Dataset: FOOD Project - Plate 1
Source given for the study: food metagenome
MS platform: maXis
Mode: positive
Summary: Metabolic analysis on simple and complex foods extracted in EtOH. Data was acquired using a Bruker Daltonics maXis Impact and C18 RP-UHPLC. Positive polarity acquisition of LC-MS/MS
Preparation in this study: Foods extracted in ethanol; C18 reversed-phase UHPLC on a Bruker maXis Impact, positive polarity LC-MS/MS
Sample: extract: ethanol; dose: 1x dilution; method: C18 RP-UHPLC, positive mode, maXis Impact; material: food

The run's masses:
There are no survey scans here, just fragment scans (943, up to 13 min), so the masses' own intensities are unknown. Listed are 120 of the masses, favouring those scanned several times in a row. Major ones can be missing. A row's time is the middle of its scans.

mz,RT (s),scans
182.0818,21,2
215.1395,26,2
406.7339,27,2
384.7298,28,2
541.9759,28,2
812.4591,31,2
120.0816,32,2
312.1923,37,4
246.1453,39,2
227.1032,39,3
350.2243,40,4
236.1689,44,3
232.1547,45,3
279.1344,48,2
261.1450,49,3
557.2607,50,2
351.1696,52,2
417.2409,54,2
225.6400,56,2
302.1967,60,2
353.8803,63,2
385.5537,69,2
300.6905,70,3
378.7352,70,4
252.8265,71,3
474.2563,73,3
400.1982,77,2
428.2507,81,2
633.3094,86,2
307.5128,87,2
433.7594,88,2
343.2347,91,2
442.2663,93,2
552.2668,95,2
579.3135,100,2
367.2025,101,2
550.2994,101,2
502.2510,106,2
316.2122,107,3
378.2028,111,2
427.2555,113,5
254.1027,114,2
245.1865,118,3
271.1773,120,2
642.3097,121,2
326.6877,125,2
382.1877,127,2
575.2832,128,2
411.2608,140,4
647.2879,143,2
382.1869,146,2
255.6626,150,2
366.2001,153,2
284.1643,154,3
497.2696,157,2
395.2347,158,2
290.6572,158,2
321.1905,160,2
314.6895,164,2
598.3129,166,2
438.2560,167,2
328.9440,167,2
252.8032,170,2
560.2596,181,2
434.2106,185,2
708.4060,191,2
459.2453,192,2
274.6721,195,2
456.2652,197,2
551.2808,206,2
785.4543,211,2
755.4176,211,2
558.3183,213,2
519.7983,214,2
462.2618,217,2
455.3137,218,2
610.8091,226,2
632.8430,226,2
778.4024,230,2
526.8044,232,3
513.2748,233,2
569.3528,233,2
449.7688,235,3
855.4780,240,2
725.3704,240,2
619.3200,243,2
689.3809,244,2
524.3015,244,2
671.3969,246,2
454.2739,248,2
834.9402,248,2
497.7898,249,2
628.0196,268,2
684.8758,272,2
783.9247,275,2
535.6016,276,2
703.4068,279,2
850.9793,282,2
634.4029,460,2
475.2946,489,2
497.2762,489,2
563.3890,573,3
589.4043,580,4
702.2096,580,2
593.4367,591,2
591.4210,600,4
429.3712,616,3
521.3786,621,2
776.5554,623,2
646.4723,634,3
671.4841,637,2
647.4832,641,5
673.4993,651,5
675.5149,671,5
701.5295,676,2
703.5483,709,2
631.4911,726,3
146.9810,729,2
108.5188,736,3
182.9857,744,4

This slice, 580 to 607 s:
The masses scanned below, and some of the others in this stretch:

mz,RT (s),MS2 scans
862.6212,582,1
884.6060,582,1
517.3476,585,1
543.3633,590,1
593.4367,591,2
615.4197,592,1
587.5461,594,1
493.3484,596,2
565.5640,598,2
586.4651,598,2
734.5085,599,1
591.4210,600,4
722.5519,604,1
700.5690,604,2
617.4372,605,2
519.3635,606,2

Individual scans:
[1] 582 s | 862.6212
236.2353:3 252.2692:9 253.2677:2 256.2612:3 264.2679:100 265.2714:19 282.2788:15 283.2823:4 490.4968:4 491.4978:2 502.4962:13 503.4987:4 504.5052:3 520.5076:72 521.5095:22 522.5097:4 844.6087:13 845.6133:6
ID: Likely the lipid Hex2Cer 34:1;O2 (C46H87NO13, [M+H]+).
Fragment ions: 252.2692: C17H34N+ | 264.2679: C18H34N+ | 282.2788: C18H36NO+ | 502.4962: C34H64NO+ | 520.5076: C34H66NO2+ | 844.6087: C46H86NO12+ (loss of H2O)

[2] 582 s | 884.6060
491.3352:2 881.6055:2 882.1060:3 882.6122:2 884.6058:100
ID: Comes out with scan 1, and together they fit one molecule, C46H87NO13, as [M+H]+ there and [M+Na]+ here. The ion is then C46H87NNaO13+.

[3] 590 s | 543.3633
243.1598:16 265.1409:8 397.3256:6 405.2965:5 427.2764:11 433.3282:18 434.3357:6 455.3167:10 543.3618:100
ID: Tentative composition C31H52NaO6+.
Fragment ions: 265.1409: C13H22NaO4+ | 397.3256: C22H46NaO4+ (loss of C9H6O2) | 543.3618: C31H52NaO6+ precursor

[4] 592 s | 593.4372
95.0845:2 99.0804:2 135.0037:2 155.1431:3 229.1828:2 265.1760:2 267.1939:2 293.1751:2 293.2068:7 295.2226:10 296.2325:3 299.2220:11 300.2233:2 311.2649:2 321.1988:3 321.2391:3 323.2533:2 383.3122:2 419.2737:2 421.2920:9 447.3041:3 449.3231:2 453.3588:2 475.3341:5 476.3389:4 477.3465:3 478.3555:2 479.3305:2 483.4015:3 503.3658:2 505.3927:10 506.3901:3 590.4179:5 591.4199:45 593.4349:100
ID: Tentative composition C33H62NaO7+. A better scan would help confirm this.

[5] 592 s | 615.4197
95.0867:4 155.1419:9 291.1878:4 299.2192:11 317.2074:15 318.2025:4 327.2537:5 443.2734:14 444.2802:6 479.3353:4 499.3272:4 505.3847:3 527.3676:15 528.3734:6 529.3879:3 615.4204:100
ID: Tentative composition C35H60NaO7+.
Fragment ions: 95.0867: C7H11+ | 155.1419: C10H19O+ | 317.2074: C18H30NaO3+ | 443.2734: C25H40NaO5+ (loss of C10H20O2) | 527.3676: C31H52NaO5+ (loss of C4H8O2) | 615.4204: C35H60NaO7+ precursor

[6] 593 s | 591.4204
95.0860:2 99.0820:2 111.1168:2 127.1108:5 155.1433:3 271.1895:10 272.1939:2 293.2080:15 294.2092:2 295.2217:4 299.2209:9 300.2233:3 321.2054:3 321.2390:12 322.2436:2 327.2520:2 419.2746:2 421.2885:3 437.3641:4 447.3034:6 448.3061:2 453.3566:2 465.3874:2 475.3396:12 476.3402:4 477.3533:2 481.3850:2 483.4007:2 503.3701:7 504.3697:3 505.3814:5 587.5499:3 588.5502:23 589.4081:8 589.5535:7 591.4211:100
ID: Tentative composition C33H60NaO7+. A better scan would help confirm this.
Fragment ions: 95.0860: C7H11+ | 99.0820: C6H11O+ | 111.1168: C8H15+ | 127.1108: C8H15O+ | 155.1433: C10H19O+ | 293.2080: C16H30NaO3+ | 321.2390: C18H34NaO3+ | 419.2746: C23H40NaO5+ (loss of C10H20O2) | 465.3874: C27H54NaO4+ (loss of C6H6O3) | 475.3396: C27H48NaO5+ (loss of C6H12O2) | 591.4211: C33H60NaO7+ precursor

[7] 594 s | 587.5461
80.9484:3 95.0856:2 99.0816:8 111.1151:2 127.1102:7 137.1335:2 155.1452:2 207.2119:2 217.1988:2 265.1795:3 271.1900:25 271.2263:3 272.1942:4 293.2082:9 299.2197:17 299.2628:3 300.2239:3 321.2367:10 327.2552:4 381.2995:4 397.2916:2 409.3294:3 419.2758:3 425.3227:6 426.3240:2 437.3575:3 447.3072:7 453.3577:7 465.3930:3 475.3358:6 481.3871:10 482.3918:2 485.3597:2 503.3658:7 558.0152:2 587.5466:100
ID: Ion formula C36H72N2NaO2+; adduct and structure open. Another ion of the same compound would help confirm this.

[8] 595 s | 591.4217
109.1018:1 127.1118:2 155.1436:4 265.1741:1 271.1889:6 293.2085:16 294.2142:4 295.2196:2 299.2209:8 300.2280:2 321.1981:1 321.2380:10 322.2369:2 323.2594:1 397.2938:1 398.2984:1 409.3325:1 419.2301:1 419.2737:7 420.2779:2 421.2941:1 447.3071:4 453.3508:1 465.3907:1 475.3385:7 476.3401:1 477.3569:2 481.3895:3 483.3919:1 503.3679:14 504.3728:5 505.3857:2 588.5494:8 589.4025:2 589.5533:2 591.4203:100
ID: Ion C33H60NaO7+, likely [M+Na]+ of C33H60O7; structure open.
Fragment ions: 109.1018: C8H13+ | 127.1118: C8H15O+ | 155.1436: C10H19O+ | 321.2380: C18H34NaO3+ | 419.2737: C23H40NaO5+ (loss of C10H20O2) | 447.3071: C25H44NaO5+ (loss of C8H16O2) | 475.3385: C27H48NaO5+ (loss of C6H12O2) | 503.3679: C29H52NaO5+ (loss of C4H8O2) | 591.4203: C33H60NaO7+ precursor

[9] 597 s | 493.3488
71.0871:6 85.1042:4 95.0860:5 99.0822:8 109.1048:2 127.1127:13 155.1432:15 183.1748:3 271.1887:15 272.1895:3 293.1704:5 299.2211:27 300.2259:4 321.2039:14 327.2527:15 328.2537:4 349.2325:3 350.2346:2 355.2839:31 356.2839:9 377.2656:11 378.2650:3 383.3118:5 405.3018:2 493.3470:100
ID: Ion C27H50NaO6+, likely [M+Na]+ of C27H50O6; structure open. Likely class: Glycerolipids.
Fragment ions: 71.0871: C5H11+ | 95.0860: C7H11+ | 99.0822: C6H11O+ | 127.1127: C8H15O+ | 155.1432: C10H19O+ | 183.1748: C12H23O+ | 293.1704: C15H26NaO4+ | 321.2039: C17H30NaO4+ (loss of C10H20O2) | 349.2325: C19H34NaO4+ (loss of C8H16O2) | 377.2656: C21H38NaO4+ (loss of C6H12O2) | 383.3118: C21H44NaO4+ (loss of C6H6O2) | 493.3470: C27H50NaO6+ precursor

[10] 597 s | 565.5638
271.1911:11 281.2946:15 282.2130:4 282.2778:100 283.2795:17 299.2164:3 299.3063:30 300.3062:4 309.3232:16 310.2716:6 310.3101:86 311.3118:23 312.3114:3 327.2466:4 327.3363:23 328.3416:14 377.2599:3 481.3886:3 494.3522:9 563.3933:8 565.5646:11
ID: Likely N-[2-(hexadecanoylamino)ethyl]octadecanamide, CCCCCCCCCCCCCCCCCC(=O)NCCNC(=O)CCCCCCCCCCCCCCC or a close isomer (C36H72N2O2, [M+H]+).
Fragment ions: 281.2946: C18H37N2+ | 282.2778: C18H36NO+ | 299.3063: C18H39N2O+ | 310.2716: C19H36NO2+ | 310.3101: C20H40NO+ | 327.3363: C20H43N2O+ | 565.5646: C36H73N2O2+ precursor

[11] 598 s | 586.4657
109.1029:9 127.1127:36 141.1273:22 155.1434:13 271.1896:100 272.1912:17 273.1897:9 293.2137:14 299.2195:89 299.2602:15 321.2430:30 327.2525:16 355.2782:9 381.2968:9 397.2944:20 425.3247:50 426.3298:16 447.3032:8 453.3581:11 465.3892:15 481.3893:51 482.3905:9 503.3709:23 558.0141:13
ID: Comes out with scan 8, and the two masses fit one molecule, C33H60O7, as [M+Na]+ there and [M+NH4]+ here. The ion is then C33H64NO7+.
Fragment ions: 109.1029: C8H13+ | 127.1127: C8H15O+ | 141.1273: C9H17O+ | 155.1434: C10H19O+ | 271.1896: C15H27O4+ | 293.2137: C18H29O3+ | 299.2195: C17H31O4+ | 299.2602: C18H35O3+ | 321.2430: C20H33O3+ | 327.2525: C19H35O4+ | 381.2968: C23H41O4+ | 397.2944: C23H41O5+ (loss of C10H23NO2) | 425.3247: C25H45O5+ (loss of C8H19NO2) | 453.3581: C27H49O5+ (loss of C6H15NO2) | 481.3893: C29H53O5+ (loss of C4H11NO2)

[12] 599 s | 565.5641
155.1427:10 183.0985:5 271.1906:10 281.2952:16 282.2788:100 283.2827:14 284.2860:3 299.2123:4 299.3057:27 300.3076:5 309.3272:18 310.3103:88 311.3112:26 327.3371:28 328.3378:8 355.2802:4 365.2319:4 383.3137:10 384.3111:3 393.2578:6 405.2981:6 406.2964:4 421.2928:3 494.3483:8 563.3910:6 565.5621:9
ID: Likely N-[2-(hexadecanoylamino)ethyl]octadecanamide, CCCCCCCCCCCCCCCCCC(=O)NCCNC(=O)CCCCCCCCCCCCCCC or a close isomer (C36H72N2O2, [M+H]+).
Fragment ions: 155.1427: C10H19O+ | 281.2952: C18H37N2+ | 282.2788: C18H36NO+ | 299.3057: C18H39N2O+ | 309.3272: C20H41N2+ | 310.3103: C20H40NO+ | 327.3371: C20H43N2O+ | 565.5621: C36H73N2O2+ precursor

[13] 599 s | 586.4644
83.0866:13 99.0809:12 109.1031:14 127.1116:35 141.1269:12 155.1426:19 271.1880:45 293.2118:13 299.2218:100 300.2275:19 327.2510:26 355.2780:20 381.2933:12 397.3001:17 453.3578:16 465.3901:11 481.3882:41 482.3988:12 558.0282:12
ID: Appears at about the same time as scan 8, and together they fit one molecule, C33H60O7, as [M+Na]+ there and [M+NH4]+ here. That would make the ion C33H64NO7+.
Fragment ions: 83.0866: C6H11+ | 99.0809: C6H11O+ | 109.1031: C8H13+ | 127.1116: C8H15O+ | 141.1269: C9H17O+ | 155.1426: C10H19O+ | 271.1880: C15H27O4+ | 293.2118: C18H29O3+ | 299.2218: C17H31O4+ | 327.2510: C19H35O4+ | 397.3001: C23H41O5+ (loss of C10H23NO2) | 453.3578: C27H49O5+ (loss of C6H15NO2) | 465.3901: C29H53O4+ (loss of C4H11NO3) | 481.3882: C29H53O5+ (loss of C4H11NO2) | 482.3988: C32H52NO2+

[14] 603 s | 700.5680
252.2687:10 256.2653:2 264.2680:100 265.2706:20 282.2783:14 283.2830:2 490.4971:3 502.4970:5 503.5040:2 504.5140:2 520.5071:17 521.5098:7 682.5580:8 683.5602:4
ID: Likely the lipid HexCer 34:1;O2 (C40H77NO8, [M+H]+).
Fragment ions: 252.2687: C17H34N+ | 264.2680: C18H34N+ | 282.2783: C18H36NO+ | 502.4970: C34H64NO+ (loss of C6H14O7) | 520.5071: C34H66NO2+ (loss of C6H12O6) | 682.5580: C40H76NO7+ (loss of H2O)

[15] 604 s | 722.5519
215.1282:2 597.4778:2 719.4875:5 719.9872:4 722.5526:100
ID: Elutes with scan 14, and together they fit one molecule, C40H77NO8, as [M+H]+ there and [M+Na]+ here. The ion is then C40H77NNaO8+.

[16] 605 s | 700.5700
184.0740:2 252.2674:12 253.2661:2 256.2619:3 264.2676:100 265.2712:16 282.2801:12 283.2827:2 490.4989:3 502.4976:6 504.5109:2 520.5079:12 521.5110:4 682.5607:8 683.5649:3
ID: A weak lead: HexCer 34:1;O2, C40H77NO8, [M+H]+.
Fragment ions: 252.2674: C17H34N+ | 264.2676: C18H34N+ | 282.2801: C18H36NO+ | 502.4976: C34H64NO+ (loss of C6H14O7) | 520.5079: C34H66NO2+ (loss of C6H12O6) | 682.5607: C40H76NO7+ (loss of H2O)

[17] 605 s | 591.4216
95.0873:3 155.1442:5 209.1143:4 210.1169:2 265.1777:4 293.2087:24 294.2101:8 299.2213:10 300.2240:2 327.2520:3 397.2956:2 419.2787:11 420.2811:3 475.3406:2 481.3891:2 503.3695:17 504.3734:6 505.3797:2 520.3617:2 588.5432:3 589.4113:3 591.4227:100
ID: Tentative composition C33H60NaO7+. A better scan would help confirm this.
Fragment ions: 95.0873: C7H11+ | 155.1442: C10H19O+ | 209.1143: C10H18NaO3+ | 419.2787: C23H40NaO5+ (loss of C10H20O2) | 475.3406: C27H48NaO5+ (loss of C6H12O2) | 591.4227: C33H60NaO7+ precursor

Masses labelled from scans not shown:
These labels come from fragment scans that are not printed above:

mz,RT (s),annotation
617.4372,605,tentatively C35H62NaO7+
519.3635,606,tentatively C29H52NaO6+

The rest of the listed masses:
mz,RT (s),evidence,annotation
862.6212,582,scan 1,"likely Hex2Cer 34:1;O2, C46H87NO13 [M+H]+"
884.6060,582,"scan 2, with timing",probably [M+Na]+ of the molecule that gives 862.6212 (likely Hex2Cer 34:1;O2)
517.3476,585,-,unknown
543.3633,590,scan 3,tentatively C31H52NaO6+
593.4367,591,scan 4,tentatively C33H62NaO7+
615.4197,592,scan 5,tentatively C35H60NaO7+
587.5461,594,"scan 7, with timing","probably [M+Na]+ of the molecule that gives 565.5640 (likely N-[2-(hexadecanoylamino)ethyl]octadecanamide or an isomer), usually a lab contaminant"
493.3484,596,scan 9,probably C27H50O6 [M+Na]+
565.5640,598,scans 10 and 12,"likely N-[2-(hexadecanoylamino)ethyl]octadecanamide or an isomer, C36H72N2O2 [M+H]+, usually a lab contaminant"
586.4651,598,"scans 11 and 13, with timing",probably [M+NH4]+ of the molecule that gives 591.4210 (C33H60O7)
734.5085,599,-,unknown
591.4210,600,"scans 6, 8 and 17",probably C33H60O7 [M+Na]+
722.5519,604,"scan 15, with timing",probably [M+Na]+ of the molecule that gives 700.5690 (likely HexCer 34:1;O2)
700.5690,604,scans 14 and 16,"likely HexCer 34:1;O2, C40H77NO8 [M+H]+"

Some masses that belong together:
- At 582 s, 2 masses probably come from one molecule, likely Hex2Cer 34:1;O2 (C46H87NO13): 862.6212 [M+H]+ and 884.6060 [M+Na]+.
- At 598 s, 2 masses probably come from one molecule, likely N-[2-(hexadecanoylamino)ethyl]octadecanamide or an isomer (C36H72N2O2), usually a lab contaminant: 565.5640 [M+H]+ and 587.5461 [M+Na]+.
- At 600 s, 2 masses probably come from one molecule, C33H60O7: 591.4210 [M+Na]+ and 586.4651 [M+NH4]+.
- At 604 s, 2 masses probably come from one molecule, likely HexCer 34:1;O2 (C40H77NO8): 700.5690 [M+H]+ and 722.5519 [M+Na]+.